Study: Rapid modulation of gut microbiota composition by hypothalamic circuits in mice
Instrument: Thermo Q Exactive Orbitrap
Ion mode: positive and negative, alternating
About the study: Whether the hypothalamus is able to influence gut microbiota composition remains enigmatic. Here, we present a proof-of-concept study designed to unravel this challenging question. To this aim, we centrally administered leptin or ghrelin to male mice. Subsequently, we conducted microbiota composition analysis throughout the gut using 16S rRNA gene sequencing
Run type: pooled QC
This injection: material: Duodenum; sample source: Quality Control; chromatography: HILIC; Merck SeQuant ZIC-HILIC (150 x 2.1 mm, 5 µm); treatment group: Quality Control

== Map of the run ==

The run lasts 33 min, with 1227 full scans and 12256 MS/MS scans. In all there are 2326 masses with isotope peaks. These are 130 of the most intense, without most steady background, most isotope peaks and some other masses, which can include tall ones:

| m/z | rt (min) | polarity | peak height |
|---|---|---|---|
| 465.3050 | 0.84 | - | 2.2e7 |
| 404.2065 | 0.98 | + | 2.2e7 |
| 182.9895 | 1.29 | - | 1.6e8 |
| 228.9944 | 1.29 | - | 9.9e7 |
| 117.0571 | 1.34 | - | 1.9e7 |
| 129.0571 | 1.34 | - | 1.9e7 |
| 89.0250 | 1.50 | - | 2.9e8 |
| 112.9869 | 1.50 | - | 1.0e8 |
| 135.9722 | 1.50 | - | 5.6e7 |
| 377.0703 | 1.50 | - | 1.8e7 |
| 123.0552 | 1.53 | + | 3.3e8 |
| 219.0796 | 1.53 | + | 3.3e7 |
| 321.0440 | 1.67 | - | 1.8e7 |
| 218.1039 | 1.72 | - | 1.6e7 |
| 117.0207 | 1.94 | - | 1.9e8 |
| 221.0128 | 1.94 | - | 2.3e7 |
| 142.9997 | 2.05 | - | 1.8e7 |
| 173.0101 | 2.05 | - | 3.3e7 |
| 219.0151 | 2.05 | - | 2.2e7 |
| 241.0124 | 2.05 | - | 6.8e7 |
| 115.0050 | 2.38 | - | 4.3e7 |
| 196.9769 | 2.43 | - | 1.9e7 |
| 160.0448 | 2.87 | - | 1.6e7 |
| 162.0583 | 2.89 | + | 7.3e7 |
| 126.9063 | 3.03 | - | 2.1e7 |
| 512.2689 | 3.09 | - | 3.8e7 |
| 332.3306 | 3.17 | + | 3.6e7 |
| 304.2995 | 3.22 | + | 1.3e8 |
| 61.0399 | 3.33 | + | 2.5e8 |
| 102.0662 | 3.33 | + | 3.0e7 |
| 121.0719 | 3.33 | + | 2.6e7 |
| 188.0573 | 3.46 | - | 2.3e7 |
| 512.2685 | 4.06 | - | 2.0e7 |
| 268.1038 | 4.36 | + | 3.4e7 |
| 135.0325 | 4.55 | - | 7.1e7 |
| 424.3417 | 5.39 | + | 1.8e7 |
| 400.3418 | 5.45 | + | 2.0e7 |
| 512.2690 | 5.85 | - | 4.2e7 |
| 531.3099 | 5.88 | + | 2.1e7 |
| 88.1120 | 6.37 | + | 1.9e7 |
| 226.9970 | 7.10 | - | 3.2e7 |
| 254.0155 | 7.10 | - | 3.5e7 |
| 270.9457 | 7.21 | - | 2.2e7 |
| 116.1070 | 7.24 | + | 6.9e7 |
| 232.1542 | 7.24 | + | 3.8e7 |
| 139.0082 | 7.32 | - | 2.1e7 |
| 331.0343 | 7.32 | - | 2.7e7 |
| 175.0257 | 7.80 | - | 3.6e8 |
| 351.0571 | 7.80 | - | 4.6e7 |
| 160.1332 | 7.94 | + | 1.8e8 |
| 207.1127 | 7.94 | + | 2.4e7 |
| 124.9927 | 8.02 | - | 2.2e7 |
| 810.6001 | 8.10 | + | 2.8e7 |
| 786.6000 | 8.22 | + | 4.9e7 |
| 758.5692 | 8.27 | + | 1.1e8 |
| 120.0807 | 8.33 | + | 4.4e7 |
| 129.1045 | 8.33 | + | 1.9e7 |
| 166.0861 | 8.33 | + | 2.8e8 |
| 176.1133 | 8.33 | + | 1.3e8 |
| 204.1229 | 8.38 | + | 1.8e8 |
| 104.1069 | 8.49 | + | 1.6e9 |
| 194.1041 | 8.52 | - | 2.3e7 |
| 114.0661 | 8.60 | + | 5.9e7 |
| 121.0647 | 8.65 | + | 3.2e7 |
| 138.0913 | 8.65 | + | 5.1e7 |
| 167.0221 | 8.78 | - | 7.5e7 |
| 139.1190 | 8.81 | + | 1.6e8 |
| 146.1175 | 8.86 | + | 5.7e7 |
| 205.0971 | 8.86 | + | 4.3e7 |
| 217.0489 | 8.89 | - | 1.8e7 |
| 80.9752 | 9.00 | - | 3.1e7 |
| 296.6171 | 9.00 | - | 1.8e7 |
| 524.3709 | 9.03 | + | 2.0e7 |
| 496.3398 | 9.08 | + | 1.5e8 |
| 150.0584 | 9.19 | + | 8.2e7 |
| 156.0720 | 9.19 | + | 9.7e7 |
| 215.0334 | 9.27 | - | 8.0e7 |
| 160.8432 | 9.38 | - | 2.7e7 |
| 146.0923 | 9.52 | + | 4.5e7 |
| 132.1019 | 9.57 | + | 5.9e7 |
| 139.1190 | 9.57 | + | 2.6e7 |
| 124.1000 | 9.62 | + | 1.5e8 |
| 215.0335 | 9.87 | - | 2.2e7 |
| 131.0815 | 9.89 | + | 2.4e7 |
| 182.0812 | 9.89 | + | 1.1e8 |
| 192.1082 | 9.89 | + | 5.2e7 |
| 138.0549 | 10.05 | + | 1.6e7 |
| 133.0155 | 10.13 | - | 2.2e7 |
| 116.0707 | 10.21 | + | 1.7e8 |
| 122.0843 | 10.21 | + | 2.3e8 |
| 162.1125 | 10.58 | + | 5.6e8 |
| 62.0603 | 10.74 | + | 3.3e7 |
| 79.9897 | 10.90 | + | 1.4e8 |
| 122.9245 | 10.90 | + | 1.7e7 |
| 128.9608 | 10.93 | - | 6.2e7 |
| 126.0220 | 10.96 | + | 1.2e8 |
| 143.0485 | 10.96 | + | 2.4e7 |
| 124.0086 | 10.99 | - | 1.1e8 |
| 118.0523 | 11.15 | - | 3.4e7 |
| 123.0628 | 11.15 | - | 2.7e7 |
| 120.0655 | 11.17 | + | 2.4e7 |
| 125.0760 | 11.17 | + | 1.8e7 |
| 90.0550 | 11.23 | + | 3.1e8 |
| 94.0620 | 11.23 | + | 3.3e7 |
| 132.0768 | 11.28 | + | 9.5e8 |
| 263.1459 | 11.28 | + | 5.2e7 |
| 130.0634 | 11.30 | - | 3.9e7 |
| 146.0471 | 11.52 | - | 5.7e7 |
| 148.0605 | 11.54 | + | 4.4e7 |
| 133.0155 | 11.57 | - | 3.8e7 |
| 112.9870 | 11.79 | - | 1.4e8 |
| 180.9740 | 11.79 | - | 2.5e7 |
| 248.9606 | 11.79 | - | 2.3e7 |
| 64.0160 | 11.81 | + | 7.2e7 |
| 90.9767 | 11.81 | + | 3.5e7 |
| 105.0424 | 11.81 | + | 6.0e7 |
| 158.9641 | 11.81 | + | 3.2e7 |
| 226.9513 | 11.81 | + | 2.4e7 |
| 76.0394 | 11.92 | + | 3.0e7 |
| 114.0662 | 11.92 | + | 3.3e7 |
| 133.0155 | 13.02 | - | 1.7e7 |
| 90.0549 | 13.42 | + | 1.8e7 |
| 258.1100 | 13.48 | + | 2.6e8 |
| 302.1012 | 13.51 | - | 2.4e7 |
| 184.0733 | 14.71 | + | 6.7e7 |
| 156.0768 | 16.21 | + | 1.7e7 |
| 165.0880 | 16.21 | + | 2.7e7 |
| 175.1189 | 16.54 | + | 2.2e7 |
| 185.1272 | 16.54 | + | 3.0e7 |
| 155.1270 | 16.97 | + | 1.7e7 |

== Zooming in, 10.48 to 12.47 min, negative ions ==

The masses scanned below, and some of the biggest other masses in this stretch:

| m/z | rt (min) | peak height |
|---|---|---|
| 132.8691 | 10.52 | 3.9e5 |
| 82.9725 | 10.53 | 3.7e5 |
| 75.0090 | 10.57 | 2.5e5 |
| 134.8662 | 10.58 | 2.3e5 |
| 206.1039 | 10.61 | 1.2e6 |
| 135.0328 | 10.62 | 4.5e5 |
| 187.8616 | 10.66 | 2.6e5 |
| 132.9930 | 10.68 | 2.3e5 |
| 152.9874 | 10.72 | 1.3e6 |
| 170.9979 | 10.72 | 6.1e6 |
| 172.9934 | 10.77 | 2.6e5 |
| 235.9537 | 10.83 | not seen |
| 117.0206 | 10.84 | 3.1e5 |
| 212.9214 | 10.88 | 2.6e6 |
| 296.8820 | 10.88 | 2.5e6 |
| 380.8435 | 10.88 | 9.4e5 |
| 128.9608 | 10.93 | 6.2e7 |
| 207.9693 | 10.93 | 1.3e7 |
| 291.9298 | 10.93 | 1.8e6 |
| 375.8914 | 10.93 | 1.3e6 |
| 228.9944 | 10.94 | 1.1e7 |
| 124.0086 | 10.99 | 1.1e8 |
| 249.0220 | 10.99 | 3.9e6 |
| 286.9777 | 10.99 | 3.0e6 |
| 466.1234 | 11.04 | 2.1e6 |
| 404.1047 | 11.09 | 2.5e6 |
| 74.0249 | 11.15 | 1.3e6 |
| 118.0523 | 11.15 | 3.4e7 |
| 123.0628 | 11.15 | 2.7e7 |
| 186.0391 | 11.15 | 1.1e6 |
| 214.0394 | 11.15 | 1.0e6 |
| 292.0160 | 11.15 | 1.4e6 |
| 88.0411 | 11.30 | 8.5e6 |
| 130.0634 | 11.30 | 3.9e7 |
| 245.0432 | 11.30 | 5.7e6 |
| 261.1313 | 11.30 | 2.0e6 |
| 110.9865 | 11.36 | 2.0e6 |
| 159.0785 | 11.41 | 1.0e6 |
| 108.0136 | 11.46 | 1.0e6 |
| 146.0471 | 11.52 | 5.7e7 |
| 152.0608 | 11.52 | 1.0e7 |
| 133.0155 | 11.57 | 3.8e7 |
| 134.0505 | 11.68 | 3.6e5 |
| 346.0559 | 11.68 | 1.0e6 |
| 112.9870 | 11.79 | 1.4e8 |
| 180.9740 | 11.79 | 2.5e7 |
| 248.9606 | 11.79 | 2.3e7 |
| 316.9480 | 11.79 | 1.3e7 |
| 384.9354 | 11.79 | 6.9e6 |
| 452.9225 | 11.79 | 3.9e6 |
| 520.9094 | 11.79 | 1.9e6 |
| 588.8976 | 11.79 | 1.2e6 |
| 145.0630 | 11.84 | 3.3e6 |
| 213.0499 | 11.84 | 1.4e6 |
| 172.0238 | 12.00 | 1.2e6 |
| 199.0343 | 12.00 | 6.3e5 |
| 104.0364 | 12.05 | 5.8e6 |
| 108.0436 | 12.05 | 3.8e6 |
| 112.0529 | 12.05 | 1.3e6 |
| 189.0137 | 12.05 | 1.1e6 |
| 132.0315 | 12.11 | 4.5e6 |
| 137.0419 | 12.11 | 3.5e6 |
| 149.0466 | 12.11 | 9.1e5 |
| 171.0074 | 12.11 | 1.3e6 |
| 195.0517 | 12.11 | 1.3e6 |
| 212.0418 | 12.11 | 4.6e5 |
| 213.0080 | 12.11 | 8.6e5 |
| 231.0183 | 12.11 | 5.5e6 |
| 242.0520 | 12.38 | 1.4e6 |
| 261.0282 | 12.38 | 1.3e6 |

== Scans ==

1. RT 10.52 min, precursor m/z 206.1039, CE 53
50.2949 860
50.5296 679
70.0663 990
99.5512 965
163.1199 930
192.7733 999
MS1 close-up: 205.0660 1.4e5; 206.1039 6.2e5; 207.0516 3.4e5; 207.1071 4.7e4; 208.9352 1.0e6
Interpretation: Tentative composition C8H16NO5-. A better scan would help confirm this. Some main peaks are unassigned, so the spectrum may be mixed.

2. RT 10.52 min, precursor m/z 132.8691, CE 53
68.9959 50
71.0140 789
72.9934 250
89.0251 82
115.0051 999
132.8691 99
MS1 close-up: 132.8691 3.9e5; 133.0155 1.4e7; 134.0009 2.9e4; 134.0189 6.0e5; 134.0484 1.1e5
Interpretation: Formula: undetermined. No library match. The spectrum may be mixed.

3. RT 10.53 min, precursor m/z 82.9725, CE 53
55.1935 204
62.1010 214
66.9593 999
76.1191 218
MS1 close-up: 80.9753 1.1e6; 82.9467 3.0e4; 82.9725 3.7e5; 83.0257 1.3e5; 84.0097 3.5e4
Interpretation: Likely inorganic or metal-containing ion. A better scan would help confirm this. Estimated probability 0.78.

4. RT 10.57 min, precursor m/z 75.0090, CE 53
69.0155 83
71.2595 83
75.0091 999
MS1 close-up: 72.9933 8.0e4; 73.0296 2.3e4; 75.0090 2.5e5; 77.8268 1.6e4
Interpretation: Tentative composition C2H3O3-. A better scan would help confirm this.

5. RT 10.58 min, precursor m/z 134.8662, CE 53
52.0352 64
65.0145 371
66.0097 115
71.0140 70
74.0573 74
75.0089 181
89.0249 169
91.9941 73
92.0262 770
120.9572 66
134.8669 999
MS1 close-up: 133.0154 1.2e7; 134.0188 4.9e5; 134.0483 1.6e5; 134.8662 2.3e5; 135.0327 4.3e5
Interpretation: Formula: undetermined. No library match. The spectrum may be mixed.

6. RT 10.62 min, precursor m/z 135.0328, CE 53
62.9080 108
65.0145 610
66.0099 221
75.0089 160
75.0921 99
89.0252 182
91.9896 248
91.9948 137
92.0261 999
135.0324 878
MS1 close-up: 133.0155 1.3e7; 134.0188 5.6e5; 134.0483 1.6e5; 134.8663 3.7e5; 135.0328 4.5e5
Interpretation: Losses from the precursor: HNCO to 92.0261. Formula: undetermined. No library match. The spectrum may be mixed.

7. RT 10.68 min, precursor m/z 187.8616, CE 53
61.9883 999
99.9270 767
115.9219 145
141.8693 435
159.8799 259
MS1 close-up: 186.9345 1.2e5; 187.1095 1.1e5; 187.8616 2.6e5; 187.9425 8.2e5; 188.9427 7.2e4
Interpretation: Likely inorganic or metal-containing ion. Estimated probability 0.80. The spectrum may be mixed.

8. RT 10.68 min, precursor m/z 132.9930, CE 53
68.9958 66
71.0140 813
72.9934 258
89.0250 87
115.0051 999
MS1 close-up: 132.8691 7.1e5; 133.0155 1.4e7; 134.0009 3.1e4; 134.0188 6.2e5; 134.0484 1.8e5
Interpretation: Formula: undetermined. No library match. The spectrum may be mixed.

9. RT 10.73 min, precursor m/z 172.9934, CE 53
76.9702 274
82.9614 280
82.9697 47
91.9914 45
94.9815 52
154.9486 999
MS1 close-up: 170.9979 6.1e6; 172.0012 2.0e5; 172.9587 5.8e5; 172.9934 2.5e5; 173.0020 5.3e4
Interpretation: Likely inorganic or metal-containing ion. Estimated probability 0.80. The spectrum may be mixed.

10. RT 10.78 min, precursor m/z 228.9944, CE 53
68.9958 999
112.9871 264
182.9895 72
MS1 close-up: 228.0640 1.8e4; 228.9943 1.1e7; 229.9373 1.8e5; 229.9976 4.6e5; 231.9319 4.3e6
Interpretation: Tentative composition C4H3F6O4-. Estimated probability 0.84.
Fragment ions: 182.9895 C3HF6O2- | 68.9958 CF3-

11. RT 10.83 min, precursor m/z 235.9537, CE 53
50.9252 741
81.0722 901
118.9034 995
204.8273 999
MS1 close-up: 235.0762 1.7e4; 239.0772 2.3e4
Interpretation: Likely inorganic or metal-containing ion. Estimated probability 0.65.

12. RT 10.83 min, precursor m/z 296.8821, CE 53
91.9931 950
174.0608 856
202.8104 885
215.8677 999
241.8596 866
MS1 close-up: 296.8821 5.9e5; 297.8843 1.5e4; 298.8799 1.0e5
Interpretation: Likely inorganic or metal-containing ion. Estimated probability 0.65.

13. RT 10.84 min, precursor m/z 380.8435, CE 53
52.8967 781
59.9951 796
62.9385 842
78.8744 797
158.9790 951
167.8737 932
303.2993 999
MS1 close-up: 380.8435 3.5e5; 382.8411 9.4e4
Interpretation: Likely inorganic or metal-containing ion. Estimated probability 0.65.

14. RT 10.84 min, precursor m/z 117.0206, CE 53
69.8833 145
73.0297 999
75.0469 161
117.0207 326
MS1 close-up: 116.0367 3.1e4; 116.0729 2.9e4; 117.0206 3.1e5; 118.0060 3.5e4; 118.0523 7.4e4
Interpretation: Tentative composition C5HN4-. Another ion of the same compound would help confirm this.

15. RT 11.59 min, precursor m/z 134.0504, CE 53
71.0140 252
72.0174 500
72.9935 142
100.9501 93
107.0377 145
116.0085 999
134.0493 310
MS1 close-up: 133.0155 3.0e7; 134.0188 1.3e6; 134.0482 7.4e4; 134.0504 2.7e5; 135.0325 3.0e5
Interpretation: Formula: undetermined. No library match. The spectrum may be mixed.

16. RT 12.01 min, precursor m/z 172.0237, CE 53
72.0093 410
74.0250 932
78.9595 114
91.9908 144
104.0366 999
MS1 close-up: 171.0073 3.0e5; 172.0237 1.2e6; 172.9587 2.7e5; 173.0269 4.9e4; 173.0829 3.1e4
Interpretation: Formula: undetermined. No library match.

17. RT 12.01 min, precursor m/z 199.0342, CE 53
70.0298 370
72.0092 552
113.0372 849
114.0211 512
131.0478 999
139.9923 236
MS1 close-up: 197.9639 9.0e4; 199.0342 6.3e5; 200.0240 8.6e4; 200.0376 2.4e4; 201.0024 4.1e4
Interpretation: Formula: undetermined. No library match.

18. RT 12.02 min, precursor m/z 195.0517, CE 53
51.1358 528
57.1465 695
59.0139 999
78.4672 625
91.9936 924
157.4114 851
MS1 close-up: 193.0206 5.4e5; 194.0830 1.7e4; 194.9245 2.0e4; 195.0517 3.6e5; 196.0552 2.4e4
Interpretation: Tentative composition C6H11O7-. A better scan would help confirm this. Some main peaks are unassigned, so the spectrum may be mixed.

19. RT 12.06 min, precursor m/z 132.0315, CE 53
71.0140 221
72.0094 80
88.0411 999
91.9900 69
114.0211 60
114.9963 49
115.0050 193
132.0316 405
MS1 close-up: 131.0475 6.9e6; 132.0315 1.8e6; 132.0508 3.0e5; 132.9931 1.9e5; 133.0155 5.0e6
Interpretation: Losses from the precursor: NH3 to 115.0050, CO2 to 88.0411. Formula: undetermined. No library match.

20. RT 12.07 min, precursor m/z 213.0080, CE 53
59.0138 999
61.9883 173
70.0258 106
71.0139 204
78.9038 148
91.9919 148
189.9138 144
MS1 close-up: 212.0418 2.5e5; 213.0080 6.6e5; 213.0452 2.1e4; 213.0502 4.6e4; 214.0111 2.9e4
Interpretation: Formula: undetermined. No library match.

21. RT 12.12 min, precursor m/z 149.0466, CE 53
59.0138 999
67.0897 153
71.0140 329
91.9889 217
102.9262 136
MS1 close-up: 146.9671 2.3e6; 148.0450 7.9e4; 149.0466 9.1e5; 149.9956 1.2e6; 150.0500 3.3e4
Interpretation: Tentative composition C5H9O5-. Estimated probability 0.70.
Fragment ions: 71.0140 C3H3O2- | 59.0138 C2H3O2-

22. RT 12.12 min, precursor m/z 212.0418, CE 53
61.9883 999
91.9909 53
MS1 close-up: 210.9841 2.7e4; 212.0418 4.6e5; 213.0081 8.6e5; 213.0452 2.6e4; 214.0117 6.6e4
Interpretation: Ranked ion formulas (unconfirmed): C6H14NO3S2- 0.21. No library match.

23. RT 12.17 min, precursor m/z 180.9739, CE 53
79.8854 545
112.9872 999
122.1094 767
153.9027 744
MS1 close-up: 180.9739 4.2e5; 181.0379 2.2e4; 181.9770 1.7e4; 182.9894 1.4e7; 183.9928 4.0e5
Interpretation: Likely inorganic or metal-containing ion. Estimated probability 0.65.

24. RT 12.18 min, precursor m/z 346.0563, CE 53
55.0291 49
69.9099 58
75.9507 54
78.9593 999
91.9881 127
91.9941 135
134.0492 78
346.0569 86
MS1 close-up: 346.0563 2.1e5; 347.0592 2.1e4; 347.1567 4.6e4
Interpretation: Ion C10H13N5O7P-, likely [M-H]- of C10H14N5O7P; structure open. A better scan would help confirm this. Estimated probability 0.85.
Fragment ions: 346.0569 C10H13N5O7P- precursor | 78.9593 O3P-
Structure candidates for C10H14N5O7P [M-H]-, most likely first: adenosine 5'-monophosphate, Nc1ncnc2c1ncn2C1OC(COP(=O)(O)O)C(O)C1O: 28% | 2'-Deoxyguanosine 5'-monophosphate, Nc1nc(O)c2ncn(C3CC(O)C(COP(=O)(O)O)O3)c2n1: 11% | 2'-Adenylic acid, Nc1ncnc2c1ncn2C1OC(CO)C(O)C1OP(=O)(O)O: 11% | 3'-AMP, Nc1ncnc2c1ncn2C1OC(CO)C(OP(=O)(O)O)C1O: 5% | something else: 45%

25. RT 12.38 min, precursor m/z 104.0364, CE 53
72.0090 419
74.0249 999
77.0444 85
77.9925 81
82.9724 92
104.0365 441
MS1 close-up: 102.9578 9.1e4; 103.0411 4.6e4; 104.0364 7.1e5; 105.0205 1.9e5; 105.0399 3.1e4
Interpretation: Losses from the precursor: CH2O to 74.0249. Formula: undetermined. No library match.

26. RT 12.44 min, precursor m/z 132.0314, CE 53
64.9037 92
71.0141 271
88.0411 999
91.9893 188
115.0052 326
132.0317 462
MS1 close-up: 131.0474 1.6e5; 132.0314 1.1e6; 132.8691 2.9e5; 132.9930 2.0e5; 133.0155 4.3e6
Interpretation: Losses from the precursor: NH3 to 115.0052, CO2 to 88.0411. Formula: undetermined. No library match.

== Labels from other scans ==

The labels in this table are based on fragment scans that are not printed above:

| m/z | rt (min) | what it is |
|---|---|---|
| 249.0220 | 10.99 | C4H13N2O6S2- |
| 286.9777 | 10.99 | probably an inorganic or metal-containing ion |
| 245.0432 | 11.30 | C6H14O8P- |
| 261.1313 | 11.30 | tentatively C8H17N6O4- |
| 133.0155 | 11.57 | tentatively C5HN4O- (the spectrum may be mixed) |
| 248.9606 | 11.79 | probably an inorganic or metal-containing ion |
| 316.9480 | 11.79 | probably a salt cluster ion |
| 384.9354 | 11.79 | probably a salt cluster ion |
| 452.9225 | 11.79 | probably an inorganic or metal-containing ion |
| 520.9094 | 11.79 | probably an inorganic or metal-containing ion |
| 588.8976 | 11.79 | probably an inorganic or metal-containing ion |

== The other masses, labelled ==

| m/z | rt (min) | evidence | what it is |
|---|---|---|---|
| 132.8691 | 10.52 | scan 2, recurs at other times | no label (perhaps background, or a peak's tail) |
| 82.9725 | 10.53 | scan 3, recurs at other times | probably an inorganic or metal-containing ion (perhaps background, or a peak's tail) |
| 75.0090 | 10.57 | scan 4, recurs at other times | tentatively C2H3O3- (perhaps background, or a peak's tail) |
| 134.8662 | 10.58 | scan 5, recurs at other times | no label (perhaps background, or a peak's tail) |
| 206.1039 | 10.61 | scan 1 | tentatively C8H16NO5- (the spectrum may be mixed) |
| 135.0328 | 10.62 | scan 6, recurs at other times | no label (perhaps background, or a peak's tail) |
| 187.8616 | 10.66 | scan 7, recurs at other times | probably an inorganic or metal-containing ion (perhaps background, or a peak's tail) |
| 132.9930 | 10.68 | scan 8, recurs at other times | no label (perhaps background, or a peak's tail) |
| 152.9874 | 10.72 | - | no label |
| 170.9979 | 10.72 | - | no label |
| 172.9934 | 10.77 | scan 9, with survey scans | probably an isotope peak of 170.9979 |
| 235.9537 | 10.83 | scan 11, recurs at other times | probably an inorganic or metal-containing ion (not in the survey scan, so doubtful) (perhaps background, or a peak's tail) |
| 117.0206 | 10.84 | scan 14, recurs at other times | tentatively C5HN4- (perhaps background, or a peak's tail) |
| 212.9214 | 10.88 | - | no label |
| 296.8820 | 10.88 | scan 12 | probably an inorganic or metal-containing ion |
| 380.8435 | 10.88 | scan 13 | probably an inorganic or metal-containing ion |
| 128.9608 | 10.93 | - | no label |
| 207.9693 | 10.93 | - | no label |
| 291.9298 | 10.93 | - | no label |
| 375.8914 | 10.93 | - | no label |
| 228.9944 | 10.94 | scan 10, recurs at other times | tentatively C4H3F6O4- (perhaps background, or a peak's tail) |
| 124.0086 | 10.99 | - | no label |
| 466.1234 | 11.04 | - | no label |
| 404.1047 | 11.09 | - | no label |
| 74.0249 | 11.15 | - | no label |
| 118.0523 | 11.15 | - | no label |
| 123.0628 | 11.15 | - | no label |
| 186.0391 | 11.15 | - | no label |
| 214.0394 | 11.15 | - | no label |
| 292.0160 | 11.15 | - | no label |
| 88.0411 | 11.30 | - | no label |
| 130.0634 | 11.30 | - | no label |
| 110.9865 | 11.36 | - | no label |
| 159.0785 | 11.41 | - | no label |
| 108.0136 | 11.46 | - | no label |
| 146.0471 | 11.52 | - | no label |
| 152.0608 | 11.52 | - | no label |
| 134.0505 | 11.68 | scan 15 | no label |
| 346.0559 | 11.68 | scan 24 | probably C10H14N5O7P [M-H]- |
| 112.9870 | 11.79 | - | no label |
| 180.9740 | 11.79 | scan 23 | probably an inorganic or metal-containing ion |
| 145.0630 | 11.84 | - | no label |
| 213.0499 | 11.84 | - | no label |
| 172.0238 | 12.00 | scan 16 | no label |
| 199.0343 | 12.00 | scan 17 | no label |
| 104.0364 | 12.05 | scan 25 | no label |
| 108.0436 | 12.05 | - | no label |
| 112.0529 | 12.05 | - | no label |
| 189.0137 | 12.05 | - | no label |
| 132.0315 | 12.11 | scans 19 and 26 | no label |
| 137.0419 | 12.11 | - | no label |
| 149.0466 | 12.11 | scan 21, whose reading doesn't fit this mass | no label |
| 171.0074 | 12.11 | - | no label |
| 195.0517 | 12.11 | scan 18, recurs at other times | tentatively C6H11O7- (the spectrum may be mixed) (perhaps background, or a peak's tail) |
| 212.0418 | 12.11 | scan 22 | no label |
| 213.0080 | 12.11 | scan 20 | no label |
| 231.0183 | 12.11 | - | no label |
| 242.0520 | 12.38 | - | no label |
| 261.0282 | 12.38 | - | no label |